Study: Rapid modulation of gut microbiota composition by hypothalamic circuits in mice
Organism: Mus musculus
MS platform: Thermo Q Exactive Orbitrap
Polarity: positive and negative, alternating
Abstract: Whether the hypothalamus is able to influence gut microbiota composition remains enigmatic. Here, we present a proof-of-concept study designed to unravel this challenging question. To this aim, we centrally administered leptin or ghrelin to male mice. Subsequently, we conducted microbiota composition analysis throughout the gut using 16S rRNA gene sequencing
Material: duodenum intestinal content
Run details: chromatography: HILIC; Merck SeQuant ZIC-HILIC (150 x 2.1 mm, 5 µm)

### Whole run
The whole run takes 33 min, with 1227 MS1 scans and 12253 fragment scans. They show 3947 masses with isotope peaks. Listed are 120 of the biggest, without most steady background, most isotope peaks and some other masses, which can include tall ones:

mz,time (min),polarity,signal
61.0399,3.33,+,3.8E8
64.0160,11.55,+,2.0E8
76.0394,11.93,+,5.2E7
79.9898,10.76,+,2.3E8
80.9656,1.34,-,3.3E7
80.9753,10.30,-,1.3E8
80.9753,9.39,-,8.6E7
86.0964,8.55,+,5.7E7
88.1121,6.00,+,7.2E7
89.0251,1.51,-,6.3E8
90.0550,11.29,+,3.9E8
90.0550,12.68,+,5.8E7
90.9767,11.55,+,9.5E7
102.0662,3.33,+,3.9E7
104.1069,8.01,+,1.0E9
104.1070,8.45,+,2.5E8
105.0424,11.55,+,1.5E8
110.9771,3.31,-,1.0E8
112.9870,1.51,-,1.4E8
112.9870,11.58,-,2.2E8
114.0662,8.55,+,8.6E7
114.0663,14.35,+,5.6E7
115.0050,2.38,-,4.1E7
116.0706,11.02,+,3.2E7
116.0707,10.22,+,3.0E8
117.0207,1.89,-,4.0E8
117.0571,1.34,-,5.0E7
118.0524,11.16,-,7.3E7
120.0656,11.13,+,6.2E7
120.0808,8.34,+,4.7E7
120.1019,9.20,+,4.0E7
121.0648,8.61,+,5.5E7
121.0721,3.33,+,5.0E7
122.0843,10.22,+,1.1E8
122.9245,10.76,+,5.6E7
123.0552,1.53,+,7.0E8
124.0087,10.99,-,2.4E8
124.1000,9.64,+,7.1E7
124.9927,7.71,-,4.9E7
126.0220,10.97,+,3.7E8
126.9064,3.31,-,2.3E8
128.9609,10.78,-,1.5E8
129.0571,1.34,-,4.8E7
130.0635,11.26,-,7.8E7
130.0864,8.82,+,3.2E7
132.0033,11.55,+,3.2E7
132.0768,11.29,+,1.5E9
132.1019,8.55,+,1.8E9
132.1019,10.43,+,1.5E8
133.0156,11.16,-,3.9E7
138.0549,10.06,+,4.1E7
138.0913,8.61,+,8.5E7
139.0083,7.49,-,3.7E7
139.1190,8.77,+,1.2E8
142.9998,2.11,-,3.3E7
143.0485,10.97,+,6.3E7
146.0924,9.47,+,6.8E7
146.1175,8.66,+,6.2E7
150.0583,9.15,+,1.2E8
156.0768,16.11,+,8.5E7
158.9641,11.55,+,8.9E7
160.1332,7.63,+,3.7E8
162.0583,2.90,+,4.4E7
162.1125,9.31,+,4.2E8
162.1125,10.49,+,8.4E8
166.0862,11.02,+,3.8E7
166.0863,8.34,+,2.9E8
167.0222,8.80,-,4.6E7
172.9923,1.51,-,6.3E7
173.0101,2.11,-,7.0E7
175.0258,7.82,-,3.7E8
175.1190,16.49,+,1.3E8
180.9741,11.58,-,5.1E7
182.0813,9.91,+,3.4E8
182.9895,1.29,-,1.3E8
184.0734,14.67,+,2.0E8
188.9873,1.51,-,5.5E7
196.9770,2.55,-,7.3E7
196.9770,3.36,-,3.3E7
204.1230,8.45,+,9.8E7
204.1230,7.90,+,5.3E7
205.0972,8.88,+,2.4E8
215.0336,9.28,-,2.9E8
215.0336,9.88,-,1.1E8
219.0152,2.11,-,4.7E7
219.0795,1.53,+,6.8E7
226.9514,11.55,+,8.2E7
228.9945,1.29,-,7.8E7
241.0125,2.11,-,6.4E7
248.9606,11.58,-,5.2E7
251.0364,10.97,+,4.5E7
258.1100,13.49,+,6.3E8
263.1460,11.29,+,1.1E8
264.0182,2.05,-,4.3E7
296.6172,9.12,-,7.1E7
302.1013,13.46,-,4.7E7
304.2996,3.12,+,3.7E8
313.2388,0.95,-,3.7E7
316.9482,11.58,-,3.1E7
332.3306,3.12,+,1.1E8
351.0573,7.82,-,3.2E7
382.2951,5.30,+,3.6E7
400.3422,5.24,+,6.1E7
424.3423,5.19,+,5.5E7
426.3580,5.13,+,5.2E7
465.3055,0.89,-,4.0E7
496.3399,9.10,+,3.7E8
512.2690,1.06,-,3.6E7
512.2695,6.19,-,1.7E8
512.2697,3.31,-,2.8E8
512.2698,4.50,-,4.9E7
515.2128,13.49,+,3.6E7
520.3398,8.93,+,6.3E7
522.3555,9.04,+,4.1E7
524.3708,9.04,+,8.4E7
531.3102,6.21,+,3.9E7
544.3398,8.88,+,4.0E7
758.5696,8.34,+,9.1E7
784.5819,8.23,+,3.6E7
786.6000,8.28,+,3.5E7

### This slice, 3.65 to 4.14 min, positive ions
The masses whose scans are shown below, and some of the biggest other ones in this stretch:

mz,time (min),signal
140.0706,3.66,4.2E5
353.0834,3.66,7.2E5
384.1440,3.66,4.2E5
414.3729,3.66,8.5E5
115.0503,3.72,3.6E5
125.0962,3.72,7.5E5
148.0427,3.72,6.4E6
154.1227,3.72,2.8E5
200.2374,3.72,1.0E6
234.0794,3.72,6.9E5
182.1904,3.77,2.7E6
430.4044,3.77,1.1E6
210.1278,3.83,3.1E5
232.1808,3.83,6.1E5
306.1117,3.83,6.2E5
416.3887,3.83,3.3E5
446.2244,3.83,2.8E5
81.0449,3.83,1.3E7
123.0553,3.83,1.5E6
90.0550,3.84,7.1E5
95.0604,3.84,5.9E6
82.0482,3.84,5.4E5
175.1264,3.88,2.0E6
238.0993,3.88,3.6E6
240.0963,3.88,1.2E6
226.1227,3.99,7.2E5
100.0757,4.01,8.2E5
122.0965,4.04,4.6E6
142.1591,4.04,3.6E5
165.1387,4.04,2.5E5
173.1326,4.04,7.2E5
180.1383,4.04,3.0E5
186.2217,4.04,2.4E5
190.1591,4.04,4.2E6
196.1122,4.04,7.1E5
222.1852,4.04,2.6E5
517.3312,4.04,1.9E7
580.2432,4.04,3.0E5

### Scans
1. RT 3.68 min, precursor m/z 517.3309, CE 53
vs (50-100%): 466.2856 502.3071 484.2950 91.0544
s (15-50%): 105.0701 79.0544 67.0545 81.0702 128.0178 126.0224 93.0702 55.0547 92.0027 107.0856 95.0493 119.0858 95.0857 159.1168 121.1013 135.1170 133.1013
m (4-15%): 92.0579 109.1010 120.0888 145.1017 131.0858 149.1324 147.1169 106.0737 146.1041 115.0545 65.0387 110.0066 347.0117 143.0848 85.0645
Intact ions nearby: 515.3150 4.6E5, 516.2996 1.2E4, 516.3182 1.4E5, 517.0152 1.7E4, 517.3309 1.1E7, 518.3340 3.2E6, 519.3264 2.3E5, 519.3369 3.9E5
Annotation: Ion C26H49N2O6S+, likely [M+NH4]+ of C26H45NO6S; structure open.
Peaks: 55.0547 = C4H7+; 65.0387 = C5H5+; 67.0545 = C5H7+; 79.0544 = C6H7+; 81.0702 = C6H9+; 85.0645 = C5H9O+; 91.0544 = C7H7+; 93.0702 = C7H9+; 95.0493 = C6H7O+; 95.0857 = C7H11+; 105.0701 = C8H9+; 107.0856 = C8H11+; 109.1010 = C8H13+; 110.0066 = C5H4NS+; 115.0545 = C9H7+; 119.0858 = C9H11+; 121.1013 = C9H13+; 126.0224 = C2H8NO3S+; 131.0858 = C10H11+; 133.1013 = C10H13+; 135.1170 = C10H15+; 143.0848 = C11H11+; 145.1017 = C11H13+; 147.1169 = C11H15+; 149.1324 = C11H17+; 159.1168 = C12H15+; 466.2856 = C25H42N2O4S+•; 502.3071 = C25H46N2O6S+•
Chance of each structure for C26H45NO6S [M+NH4]+: 0.11 Taurodeoxycholic acid, CC(CCC(=O)NCCS(=O)(=O)O)C1CCC2C3CCC4CC(O)CCC4(C)C3CC(O)C12C; 0.89 something else

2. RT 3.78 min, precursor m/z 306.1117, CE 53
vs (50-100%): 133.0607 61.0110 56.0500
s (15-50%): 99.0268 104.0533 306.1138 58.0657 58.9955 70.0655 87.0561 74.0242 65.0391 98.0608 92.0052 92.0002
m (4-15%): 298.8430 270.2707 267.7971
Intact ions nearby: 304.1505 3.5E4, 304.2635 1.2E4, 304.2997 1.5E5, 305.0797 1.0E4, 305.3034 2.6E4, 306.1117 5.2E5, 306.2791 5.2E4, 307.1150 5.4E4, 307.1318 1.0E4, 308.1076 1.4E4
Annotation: Tentatively N(alpha)-acetyl-methionyl-asparagine, CSCCC(NC(C)=O)C(=O)NC(CC(N)=O)C(=O)O or a related isomer (C11H19N3O5S, [M+H]+).
Peaks: 56.0500 = C3H6N+; 58.0657 = C3H8N+; 58.9955 = C2H3S+; 61.0110 = C2H5S+; 65.0391 = C5H5+; 70.0655 = C4H8N+; 74.0242 = C2H4NO2+; 87.0561 = C3H7N2O+; 92.0002 = C4N2O+•; 98.0608 = C5H8NO+; 99.0268 = C5H7S+; 104.0533 = C4H10NS+; 133.0607 = C4H9N2O3+; 306.1138 = precursor

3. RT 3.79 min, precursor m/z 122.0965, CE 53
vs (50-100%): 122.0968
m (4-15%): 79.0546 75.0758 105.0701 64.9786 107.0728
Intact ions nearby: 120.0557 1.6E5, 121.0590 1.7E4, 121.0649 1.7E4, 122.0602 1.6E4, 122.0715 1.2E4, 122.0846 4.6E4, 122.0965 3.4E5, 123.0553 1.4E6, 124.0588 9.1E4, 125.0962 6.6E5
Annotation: Ion C8H12N+, likely [M+H]+ of C8H11N; structure open.
Peaks: 79.0546 = C6H7+ (loss of C2H5N); 105.0701 = C8H9+ (loss of NH3); 107.0728 = C7H9N+•; 122.0968 = precursor
Chance of each structure for C8H11N [M+H]+: 0.33 2,5-Xylidine, Cc1ccc(C)c(N)c1; 0.07 3,5-Xylidine, Cc1cc(C)cc(N)c1; 0.05 2,6-Xylidine, Cc1cccc(C)c1N; 0.55 something else

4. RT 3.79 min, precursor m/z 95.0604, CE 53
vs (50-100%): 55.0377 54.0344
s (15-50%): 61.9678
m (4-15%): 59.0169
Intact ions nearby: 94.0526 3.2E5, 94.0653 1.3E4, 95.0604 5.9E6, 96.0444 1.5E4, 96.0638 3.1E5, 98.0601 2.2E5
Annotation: Best ion formula, uncertain: C5H7N2+. May be an in-source fragment. Much of the strong signal is not assigned to this ion.

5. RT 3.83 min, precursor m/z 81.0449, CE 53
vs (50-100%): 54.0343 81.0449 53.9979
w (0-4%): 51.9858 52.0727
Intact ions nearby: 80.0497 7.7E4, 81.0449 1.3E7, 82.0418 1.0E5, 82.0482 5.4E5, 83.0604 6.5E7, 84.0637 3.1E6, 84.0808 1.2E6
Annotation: Best ion formula, uncertain: C4H5N2+.
Peaks: 54.0343 = C3H4N+ (loss of HCN); 81.0449 = precursor
Chance of each structure for C4H4N2 [M+H]+: 0.17 Pyrimidine, c1cncnc1; 0.03 Pyrazine, c1cnccn1; 0.80 something else

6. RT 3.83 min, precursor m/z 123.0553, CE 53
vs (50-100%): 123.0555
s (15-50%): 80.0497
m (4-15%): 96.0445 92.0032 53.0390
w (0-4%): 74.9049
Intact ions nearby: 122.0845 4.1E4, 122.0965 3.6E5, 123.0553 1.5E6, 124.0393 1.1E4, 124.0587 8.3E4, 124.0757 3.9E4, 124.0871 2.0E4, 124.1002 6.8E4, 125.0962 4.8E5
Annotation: [M+H]+ of C6H6N2O, probably Nicotinamide, NC(=O)c1cccnc1.
Peaks: 53.0390 = C4H5+ (loss of C2H2N2O); 80.0497 = C5H6N+ (loss of HNCO); 96.0445 = C5H6NO+ (loss of HCN); 123.0555 = precursor
Chance of each structure for C6H6N2O [M+H]+: 0.89 Nicotinamide, NC(=O)c1cccnc1; 0.04 Isonicotinamide, NC(=O)c1ccncc1; 0.07 something else

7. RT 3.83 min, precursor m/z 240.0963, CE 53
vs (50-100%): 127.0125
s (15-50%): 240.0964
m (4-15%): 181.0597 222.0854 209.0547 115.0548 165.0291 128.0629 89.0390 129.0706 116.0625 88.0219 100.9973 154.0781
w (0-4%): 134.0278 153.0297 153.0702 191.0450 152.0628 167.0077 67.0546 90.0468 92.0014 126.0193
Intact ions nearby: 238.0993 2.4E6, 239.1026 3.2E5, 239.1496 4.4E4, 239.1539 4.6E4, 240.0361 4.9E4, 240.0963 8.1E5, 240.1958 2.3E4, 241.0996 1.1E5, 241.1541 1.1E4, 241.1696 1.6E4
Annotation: Ion formula C13H17ClNO+; adduct and structure open. What was isolated is the M+2 isotope of that ion.

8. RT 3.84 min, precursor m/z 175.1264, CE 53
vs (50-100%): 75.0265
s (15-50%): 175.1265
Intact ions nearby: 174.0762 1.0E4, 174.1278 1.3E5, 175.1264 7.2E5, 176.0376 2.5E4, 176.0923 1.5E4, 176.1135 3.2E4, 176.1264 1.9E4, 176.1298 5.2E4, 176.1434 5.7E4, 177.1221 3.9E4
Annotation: Ion C8H19N2S+, likely [M+H]+ of C8H18N2S; structure open.
Peaks: 75.0265 = C3H7S+; 175.1265 = precursor

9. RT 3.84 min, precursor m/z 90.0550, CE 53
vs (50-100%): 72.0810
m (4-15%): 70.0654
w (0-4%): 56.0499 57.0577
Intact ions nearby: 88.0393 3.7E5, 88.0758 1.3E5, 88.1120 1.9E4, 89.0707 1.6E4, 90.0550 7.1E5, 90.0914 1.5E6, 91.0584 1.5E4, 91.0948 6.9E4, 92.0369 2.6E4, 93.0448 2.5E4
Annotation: Ion formula C3H8NO2+; adduct and structure open. Much of the strong signal is not assigned to this ion. The spectrum may be mixed.

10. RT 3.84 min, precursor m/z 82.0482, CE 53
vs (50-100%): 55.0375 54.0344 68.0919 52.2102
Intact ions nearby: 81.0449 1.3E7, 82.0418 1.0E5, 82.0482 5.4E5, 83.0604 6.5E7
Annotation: Ion formula C4H5N2+; adduct and structure open. What was isolated is the M+1 isotope of that ion.

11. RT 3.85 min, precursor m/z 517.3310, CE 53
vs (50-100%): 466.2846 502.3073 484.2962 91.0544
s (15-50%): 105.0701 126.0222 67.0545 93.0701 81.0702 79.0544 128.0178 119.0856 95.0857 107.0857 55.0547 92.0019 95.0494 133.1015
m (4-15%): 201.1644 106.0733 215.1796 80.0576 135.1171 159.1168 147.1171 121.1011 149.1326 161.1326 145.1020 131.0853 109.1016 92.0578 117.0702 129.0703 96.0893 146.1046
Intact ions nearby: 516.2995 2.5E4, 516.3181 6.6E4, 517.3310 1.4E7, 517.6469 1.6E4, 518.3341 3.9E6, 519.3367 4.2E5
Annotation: Best ion formula, uncertain: C26H49N2O6S+.
Peaks: 55.0547 = C4H7+; 67.0545 = C5H7+; 79.0544 = C6H7+; 81.0702 = C6H9+; 91.0544 = C7H7+; 93.0701 = C7H9+; 95.0494 = C6H7O+; 95.0857 = C7H11+; 105.0701 = C8H9+; 107.0857 = C8H11+; 109.1016 = C8H13+; 117.0702 = C9H9+; 119.0856 = C9H11+; 121.1011 = C9H13+; 126.0222 = C2H8NO3S+; 129.0703 = C10H9+; 131.0853 = C10H11+; 133.1015 = C10H13+; 135.1171 = C10H15+; 145.1020 = C11H13+; 147.1171 = C11H15+; 149.1326 = C11H17+; 159.1168 = C12H15+; 161.1326 = C12H17+; 201.1644 = C15H21+; 215.1796 = C16H23+; 484.2962 = C25H44N2O5S+•; 502.3073 = C25H46N2O6S+•

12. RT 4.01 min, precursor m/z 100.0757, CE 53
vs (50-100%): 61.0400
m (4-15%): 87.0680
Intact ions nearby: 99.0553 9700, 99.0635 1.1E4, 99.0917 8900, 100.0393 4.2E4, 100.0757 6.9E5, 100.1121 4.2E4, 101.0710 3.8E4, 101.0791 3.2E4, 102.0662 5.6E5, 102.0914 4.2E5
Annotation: Best ion formula, uncertain: C5H10NO+. Much of the strong signal is not assigned to this ion.

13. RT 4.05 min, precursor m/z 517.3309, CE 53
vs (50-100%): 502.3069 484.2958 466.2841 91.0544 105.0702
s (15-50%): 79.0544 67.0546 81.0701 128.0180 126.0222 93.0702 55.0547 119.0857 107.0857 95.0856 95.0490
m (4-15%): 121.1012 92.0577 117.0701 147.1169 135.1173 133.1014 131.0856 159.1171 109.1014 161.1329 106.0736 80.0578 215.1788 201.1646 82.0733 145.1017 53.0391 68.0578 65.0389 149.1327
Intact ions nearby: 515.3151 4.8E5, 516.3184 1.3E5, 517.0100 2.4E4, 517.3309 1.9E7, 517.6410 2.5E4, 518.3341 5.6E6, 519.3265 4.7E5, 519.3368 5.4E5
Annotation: Ion C26H49N2O6S+, likely [M+NH4]+ of C26H45NO6S; structure open.
Peaks: 53.0391 = C4H5+; 55.0547 = C4H7+; 65.0389 = C5H5+; 67.0546 = C5H7+; 79.0544 = C6H7+; 81.0701 = C6H9+; 91.0544 = C7H7+; 93.0702 = C7H9+; 95.0490 = C6H7O+; 95.0856 = C7H11+; 105.0702 = C8H9+; 107.0857 = C8H11+; 109.1014 = C8H13+; 117.0701 = C9H9+; 119.0857 = C9H11+; 121.1012 = C9H13+; 126.0222 = C2H8NO3S+; 131.0856 = C10H11+; 133.1014 = C10H13+; 135.1173 = C10H15+; 145.1017 = C11H13+; 147.1169 = C11H15+; 149.1327 = C11H17+; 159.1171 = C12H15+; 161.1329 = C12H17+; 201.1646 = C15H21+; 215.1788 = C16H23+; 484.2958 = C25H44N2O5S+•; 502.3069 = C25H46N2O6S+•
Chance of each structure for C26H45NO6S [M+NH4]+: 0.11 Taurodeoxycholic acid, CC(CCC(=O)NCCS(=O)(=O)O)C1CCC2C3CCC4CC(O)CCC4(C)C3CC(O)C12C; 0.89 something else

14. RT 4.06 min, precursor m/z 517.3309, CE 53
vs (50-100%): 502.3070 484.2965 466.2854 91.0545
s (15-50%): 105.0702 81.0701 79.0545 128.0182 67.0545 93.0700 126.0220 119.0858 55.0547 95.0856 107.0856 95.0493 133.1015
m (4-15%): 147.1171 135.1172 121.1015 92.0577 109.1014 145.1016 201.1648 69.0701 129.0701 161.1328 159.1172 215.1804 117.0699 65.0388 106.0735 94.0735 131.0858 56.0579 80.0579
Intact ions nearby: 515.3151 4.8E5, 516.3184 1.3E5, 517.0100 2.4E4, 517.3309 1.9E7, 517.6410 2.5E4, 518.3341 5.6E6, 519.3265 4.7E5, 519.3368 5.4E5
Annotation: Ion C26H49N2O6S+, likely [M+NH4]+ of C26H45NO6S; structure open.
Peaks: 55.0547 = C4H7+; 65.0388 = C5H5+; 67.0545 = C5H7+; 69.0701 = C5H9+; 79.0545 = C6H7+; 81.0701 = C6H9+; 91.0545 = C7H7+; 93.0700 = C7H9+; 95.0493 = C6H7O+; 95.0856 = C7H11+; 105.0702 = C8H9+; 107.0856 = C8H11+; 109.1014 = C8H13+; 117.0699 = C9H9+; 119.0858 = C9H11+; 121.1015 = C9H13+; 126.0220 = C2H8NO3S+; 128.0182 = CH6NO6+; 129.0701 = C10H9+; 131.0858 = C10H11+; 133.1015 = C10H13+; 135.1172 = C10H15+; 145.1016 = C11H13+; 147.1171 = C11H15+; 159.1172 = C12H15+; 161.1328 = C12H17+; 201.1648 = C15H21+; 215.1804 = C16H23+; 466.2854 = C25H42N2O4S+•; 484.2965 = C25H44N2O5S+•; 502.3070 = C25H46N2O6S+•
Chance of each structure for C26H45NO6S [M+NH4]+: 0.11 Taurodeoxycholic acid, CC(CCC(=O)NCCS(=O)(=O)O)C1CCC2C3CCC4CC(O)CCC4(C)C3CC(O)C12C; 0.89 something else

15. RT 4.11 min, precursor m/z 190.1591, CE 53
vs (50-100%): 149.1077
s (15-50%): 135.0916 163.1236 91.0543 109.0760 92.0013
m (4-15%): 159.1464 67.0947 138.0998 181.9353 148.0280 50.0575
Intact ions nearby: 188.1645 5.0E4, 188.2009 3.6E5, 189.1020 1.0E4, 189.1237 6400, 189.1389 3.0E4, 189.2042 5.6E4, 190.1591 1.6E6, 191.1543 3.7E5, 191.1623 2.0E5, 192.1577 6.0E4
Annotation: Ion formula C13H20N+; adduct and structure open. A better scan would help confirm this. Much of the strong signal is not assigned to this ion.

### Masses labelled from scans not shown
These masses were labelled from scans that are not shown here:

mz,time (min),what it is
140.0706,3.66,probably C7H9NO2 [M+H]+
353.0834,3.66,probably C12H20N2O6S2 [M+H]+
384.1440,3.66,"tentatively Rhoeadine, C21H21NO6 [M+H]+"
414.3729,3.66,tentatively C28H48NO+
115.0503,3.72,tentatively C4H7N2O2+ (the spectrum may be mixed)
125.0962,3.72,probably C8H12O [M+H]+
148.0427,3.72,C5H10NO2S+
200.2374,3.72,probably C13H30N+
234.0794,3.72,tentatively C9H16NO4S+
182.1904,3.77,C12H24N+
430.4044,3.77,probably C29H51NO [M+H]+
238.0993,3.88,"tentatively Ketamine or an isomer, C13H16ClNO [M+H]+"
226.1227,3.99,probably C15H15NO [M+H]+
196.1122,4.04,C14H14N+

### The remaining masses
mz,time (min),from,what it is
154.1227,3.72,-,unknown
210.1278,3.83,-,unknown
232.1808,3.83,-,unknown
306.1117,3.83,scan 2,"tentatively N(alpha)-acetyl-methionyl-asparagine or an isomer, C11H19N3O5S [M+H]+"
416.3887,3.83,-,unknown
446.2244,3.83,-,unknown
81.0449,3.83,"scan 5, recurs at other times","tentatively C4H5N2+ (perhaps background, or a peak's tail)"
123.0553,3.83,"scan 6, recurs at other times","likely Nicotinamide, C6H6N2O [M+H]+ (perhaps background, or a peak's tail)"
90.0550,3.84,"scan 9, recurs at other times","probably C3H8NO2+ (the spectrum may be mixed) (perhaps background, or a peak's tail)"
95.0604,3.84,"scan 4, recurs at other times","tentatively C5H7N2+ (the spectrum may be mixed) (perhaps background, or a peak's tail)"
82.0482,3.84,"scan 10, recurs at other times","perhaps an isotope peak of C4H5N2+ (perhaps background, or a peak's tail)"
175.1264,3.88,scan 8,probably C8H18N2S [M+H]+
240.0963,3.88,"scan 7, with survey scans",probably an isotope peak of 238.0993
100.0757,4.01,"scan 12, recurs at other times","tentatively C5H10NO+ (the spectrum may be mixed) (perhaps background, or a peak's tail)"
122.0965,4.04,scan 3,probably C8H11N [M+H]+
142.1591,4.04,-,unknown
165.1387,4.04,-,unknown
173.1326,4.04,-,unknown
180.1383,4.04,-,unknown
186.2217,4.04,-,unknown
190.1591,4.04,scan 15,probably C13H20N+ (the spectrum may be mixed)
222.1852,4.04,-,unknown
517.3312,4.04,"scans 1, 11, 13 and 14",probably C26H45NO6S [M+NH4]+
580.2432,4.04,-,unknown